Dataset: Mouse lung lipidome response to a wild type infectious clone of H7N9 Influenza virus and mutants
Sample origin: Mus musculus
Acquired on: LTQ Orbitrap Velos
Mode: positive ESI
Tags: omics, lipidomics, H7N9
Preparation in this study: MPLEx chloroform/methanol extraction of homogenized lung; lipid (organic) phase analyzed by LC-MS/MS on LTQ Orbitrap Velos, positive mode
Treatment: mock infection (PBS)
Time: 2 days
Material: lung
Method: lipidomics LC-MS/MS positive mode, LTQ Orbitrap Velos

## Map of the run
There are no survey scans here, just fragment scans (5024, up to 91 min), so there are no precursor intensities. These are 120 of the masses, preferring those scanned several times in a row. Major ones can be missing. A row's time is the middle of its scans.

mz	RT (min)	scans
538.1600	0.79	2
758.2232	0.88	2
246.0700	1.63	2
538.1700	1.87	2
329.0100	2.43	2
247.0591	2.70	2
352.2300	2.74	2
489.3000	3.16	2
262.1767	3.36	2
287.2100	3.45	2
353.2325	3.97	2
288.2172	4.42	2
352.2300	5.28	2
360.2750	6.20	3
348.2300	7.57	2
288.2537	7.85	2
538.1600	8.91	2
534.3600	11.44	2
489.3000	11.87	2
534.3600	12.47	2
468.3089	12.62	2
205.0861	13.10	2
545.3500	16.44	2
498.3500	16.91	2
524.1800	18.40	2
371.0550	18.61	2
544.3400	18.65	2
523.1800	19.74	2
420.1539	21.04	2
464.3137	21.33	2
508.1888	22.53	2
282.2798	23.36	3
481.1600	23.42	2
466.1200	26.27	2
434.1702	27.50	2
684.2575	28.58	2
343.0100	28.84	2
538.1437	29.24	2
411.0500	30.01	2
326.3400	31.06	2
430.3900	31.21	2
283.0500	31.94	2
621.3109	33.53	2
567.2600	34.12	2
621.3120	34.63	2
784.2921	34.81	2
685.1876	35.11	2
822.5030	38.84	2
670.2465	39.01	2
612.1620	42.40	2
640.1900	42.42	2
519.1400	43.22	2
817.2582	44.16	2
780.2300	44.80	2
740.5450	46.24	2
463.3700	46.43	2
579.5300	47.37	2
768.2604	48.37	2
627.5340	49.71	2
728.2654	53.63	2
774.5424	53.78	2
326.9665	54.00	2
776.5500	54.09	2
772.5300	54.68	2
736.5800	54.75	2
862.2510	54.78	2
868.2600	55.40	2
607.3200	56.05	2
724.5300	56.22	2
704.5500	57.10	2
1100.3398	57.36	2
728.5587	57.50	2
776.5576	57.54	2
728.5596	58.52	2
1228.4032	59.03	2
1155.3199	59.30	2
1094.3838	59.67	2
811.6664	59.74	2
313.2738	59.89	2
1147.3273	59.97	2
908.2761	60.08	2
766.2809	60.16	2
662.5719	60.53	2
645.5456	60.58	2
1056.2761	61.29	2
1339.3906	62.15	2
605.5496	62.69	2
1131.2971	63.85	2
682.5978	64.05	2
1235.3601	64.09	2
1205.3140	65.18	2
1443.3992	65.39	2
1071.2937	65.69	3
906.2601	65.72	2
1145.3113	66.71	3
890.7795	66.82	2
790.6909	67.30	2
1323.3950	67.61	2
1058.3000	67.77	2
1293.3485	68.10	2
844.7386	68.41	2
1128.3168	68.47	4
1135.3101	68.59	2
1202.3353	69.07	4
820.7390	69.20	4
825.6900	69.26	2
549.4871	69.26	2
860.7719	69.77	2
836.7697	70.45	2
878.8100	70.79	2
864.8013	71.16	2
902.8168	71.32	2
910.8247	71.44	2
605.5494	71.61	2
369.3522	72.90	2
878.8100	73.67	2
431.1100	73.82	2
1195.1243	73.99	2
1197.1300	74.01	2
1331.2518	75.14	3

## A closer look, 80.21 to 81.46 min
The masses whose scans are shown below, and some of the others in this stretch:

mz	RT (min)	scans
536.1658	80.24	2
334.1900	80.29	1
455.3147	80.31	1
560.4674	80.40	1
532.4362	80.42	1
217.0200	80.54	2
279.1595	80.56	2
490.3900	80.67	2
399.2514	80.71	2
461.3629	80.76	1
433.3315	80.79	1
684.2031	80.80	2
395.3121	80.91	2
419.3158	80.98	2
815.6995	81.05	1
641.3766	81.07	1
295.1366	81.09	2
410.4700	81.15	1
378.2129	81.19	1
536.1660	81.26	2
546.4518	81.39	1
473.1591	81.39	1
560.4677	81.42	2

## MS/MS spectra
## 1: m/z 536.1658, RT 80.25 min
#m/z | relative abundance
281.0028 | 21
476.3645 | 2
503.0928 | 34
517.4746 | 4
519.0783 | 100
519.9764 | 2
Reads as siloxane background ion. A better scan would help confirm this. (p = 0.93)

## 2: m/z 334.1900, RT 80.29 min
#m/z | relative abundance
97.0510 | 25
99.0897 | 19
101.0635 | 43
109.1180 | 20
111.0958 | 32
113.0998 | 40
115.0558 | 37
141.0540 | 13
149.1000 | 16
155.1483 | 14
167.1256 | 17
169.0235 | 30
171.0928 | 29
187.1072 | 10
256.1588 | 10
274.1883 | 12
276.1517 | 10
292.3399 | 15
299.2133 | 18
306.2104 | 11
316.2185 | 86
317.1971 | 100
Fragments with one fitting formula: 97.0510 C3H5N4+. No formula scored well. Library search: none.

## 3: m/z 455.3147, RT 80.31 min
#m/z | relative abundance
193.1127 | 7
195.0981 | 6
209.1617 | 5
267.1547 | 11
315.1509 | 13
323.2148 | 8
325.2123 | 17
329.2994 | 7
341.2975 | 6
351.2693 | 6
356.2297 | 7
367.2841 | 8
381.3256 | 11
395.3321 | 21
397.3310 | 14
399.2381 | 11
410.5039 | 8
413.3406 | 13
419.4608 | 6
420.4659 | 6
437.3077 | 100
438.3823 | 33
Tentative composition C27H44NaO4+. A better scan would help confirm this.

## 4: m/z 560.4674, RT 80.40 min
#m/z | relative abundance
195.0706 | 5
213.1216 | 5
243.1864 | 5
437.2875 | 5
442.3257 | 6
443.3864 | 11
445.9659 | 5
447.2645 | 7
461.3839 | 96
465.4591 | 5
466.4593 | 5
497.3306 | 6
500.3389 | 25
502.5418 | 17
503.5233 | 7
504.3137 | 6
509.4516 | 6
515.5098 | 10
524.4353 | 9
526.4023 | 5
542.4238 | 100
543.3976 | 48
Tentative composition C35H62NO4+. A better scan would help confirm this.

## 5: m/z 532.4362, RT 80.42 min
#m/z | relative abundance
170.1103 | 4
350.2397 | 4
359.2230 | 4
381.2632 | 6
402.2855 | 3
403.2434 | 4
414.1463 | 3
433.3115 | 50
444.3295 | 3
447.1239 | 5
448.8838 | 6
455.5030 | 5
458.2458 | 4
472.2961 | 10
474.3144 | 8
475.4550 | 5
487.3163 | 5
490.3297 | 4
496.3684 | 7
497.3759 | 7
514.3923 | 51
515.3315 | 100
Tentative composition C33H58NO4+. A better scan would help confirm this. Some main peaks are unassigned, so the spectrum may be mixed.

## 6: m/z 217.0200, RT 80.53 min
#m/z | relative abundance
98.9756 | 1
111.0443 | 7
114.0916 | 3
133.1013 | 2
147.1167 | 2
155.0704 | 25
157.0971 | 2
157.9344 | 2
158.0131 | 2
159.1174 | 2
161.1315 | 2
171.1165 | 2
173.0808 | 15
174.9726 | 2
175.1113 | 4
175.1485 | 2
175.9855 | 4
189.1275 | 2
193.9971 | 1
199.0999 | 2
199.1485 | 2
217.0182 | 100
No formula scored well. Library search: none.

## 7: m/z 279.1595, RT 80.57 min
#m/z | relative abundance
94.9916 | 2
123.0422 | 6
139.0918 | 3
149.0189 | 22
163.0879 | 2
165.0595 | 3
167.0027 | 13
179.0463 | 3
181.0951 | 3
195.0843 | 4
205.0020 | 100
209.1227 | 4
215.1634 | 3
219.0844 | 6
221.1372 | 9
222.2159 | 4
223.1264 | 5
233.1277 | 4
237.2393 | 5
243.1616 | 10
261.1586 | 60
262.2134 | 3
The ion is C16H23O4+. A better scan would help confirm this. Some main peaks are unassigned, so the spectrum may be mixed.

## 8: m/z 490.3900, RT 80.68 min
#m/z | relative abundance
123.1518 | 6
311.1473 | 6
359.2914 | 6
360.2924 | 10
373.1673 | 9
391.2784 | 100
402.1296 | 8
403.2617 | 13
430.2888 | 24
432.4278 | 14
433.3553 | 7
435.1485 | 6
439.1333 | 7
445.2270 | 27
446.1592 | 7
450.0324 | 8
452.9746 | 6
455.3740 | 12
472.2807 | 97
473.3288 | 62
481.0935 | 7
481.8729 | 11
Tentative composition C30H52NO4+. A better scan would help confirm this. Some main peaks are unassigned, so the spectrum may be mixed.

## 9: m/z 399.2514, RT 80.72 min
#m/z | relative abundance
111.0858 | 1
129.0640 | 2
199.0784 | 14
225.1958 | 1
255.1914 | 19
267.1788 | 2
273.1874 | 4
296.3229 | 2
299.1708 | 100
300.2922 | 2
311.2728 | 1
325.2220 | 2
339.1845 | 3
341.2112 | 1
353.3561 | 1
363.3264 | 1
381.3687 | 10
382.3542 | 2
The ion is C18H40O7P+. A better scan would help confirm this. Some main peaks are unassigned, so the spectrum may be mixed.

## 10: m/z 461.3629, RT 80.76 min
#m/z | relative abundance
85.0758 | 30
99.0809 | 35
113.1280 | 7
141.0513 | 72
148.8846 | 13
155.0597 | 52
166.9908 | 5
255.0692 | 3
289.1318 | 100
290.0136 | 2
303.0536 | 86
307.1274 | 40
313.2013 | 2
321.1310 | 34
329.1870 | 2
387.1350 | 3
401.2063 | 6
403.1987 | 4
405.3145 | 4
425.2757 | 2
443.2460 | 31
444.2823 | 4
The ion is C29H49O4+. A better scan would help confirm this. Some main peaks are unassigned, so the spectrum may be mixed.

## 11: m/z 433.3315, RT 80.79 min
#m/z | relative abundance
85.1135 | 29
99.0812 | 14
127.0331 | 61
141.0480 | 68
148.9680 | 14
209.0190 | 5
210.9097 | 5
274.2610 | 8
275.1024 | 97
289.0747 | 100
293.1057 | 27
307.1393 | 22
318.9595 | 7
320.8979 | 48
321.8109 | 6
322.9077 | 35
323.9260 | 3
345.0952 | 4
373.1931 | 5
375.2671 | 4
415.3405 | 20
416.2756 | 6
Tentative composition C27H45O4+. This ion alone may not settle the call. Some main peaks are unassigned, so the spectrum may be mixed.

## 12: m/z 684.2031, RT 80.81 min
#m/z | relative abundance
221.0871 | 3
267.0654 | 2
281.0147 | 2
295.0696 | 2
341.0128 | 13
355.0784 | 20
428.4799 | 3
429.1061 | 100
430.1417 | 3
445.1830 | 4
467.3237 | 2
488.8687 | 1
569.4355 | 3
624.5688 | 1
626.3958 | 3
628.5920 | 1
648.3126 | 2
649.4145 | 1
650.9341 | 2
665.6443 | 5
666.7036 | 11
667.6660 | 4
Reads as siloxane background ion. A better scan would help confirm this. (p = 0.93)

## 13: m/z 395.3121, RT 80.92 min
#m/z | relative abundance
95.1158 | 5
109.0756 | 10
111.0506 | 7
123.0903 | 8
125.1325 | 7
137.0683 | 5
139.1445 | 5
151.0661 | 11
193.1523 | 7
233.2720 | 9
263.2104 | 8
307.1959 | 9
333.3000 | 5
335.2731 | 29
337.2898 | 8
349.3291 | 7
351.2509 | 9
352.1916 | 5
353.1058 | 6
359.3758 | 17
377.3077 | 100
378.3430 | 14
Fragments with one fitting formula: 125.1325 C9H17+, 109.0756 C6H9N2+. No formula scored well. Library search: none.

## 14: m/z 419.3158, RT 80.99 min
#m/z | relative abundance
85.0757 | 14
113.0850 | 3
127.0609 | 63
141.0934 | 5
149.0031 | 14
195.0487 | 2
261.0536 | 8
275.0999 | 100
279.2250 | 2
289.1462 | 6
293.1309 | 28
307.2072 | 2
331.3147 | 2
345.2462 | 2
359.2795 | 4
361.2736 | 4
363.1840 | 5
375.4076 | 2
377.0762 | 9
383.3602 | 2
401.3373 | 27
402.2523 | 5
Tentative composition C26H43O4+. A better scan would help confirm this. Some main peaks are unassigned, so the spectrum may be mixed.

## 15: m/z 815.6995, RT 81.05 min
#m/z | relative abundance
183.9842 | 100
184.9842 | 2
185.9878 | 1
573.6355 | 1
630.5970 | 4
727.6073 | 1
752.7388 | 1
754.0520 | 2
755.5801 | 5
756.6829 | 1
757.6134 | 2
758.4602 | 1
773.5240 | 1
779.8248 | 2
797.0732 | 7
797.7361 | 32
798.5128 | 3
Tentative composition C47H96N2O6P+. Some main peaks are unassigned, so the spectrum may be mixed.

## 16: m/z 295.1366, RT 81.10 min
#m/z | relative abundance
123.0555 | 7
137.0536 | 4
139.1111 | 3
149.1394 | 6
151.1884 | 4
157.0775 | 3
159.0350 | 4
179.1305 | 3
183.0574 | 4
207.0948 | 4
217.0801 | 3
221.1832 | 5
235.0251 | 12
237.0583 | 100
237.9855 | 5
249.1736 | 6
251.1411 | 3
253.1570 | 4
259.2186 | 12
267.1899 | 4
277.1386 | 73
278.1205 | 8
Fragments with one fitting formula: 149.1394 C5H17N4O+, 123.0555 C6H7N2O+. No formula scored well. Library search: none.

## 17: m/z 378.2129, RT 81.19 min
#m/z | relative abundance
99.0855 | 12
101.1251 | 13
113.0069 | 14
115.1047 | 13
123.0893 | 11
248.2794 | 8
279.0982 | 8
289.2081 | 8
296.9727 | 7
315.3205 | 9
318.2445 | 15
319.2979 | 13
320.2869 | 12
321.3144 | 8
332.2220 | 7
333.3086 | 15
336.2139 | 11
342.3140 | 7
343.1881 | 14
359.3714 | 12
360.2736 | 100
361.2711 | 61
No formula scored well. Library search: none.

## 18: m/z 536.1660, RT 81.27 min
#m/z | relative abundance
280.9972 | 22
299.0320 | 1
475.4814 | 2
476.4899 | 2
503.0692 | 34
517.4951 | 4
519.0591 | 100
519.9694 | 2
Reads as siloxane background ion. A better scan would help confirm this. (p = 0.93)

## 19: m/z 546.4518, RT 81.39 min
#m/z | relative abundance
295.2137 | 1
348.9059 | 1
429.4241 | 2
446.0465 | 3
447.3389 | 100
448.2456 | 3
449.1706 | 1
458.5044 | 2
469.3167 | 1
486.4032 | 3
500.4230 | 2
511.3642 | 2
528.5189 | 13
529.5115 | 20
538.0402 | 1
Tentative composition C34H60NO4+. A better scan would help confirm this. Some main peaks are unassigned, so the spectrum may be mixed.

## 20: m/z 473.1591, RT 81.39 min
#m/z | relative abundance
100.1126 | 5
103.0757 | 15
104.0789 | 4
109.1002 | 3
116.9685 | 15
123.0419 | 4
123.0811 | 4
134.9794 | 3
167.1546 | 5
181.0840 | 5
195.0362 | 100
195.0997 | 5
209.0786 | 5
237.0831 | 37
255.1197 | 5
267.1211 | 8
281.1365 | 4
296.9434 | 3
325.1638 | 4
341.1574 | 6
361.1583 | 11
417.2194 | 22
Fragments with one fitting formula: 167.1546 C10H19N2+, 103.0757 C5H11O2+, 100.1126 C6H14N+. No formula scored well. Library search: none.

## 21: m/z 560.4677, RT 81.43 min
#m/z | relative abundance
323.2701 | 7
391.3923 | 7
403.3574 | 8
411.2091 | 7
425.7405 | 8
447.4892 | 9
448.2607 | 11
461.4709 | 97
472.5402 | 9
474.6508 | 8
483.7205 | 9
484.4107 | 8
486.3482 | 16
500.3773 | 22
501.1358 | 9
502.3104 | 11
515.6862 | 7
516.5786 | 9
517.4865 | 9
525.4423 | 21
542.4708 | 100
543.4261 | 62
Tentative composition C35H62NO4+. A better scan would help confirm this.

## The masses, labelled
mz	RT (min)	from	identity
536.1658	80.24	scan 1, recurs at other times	probably a siloxane background ion (perhaps background, or a peak's tail)
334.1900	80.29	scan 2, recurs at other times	unknown (perhaps background, or a peak's tail)
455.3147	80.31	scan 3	tentatively C27H44NaO4+
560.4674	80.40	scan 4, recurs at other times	tentatively C35H62NO4+ (perhaps background, or a peak's tail)
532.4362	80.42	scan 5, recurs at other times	tentatively C33H58NO4+ (the spectrum may be mixed) (perhaps background, or a peak's tail)
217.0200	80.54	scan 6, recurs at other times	unknown (perhaps background, or a peak's tail)
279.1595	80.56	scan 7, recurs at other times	probably C16H23O4+ (the spectrum may be mixed) (perhaps background, or a peak's tail)
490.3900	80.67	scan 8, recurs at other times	tentatively C30H52NO4+ (the spectrum may be mixed) (perhaps background, or a peak's tail)
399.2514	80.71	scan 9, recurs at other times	probably C18H40O7P+ (the spectrum may be mixed) (perhaps background, or a peak's tail)
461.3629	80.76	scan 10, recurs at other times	probably C29H49O4+ (the spectrum may be mixed) (perhaps background, or a peak's tail)
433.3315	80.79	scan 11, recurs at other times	tentatively C27H45O4+ (the spectrum may be mixed) (perhaps background, or a peak's tail)
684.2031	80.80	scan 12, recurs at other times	probably a siloxane background ion (perhaps background, or a peak's tail)
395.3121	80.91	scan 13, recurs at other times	unknown (perhaps background, or a peak's tail)
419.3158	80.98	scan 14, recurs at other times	tentatively C26H43O4+ (the spectrum may be mixed) (perhaps background, or a peak's tail)
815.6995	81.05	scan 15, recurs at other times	tentatively C47H96N2O6P+ (the spectrum may be mixed) (perhaps background, or a peak's tail)
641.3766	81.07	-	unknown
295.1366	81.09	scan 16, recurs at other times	unknown (perhaps background, or a peak's tail)
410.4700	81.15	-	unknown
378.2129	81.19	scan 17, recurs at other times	unknown (perhaps background, or a peak's tail)
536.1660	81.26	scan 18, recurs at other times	probably a siloxane background ion (perhaps background, or a peak's tail)
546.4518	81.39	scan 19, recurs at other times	tentatively C34H60NO4+ (the spectrum may be mixed) (perhaps background, or a peak's tail)
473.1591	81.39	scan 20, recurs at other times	unknown (perhaps background, or a peak's tail)
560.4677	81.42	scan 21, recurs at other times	tentatively C35H62NO4+ (perhaps background, or a peak's tail)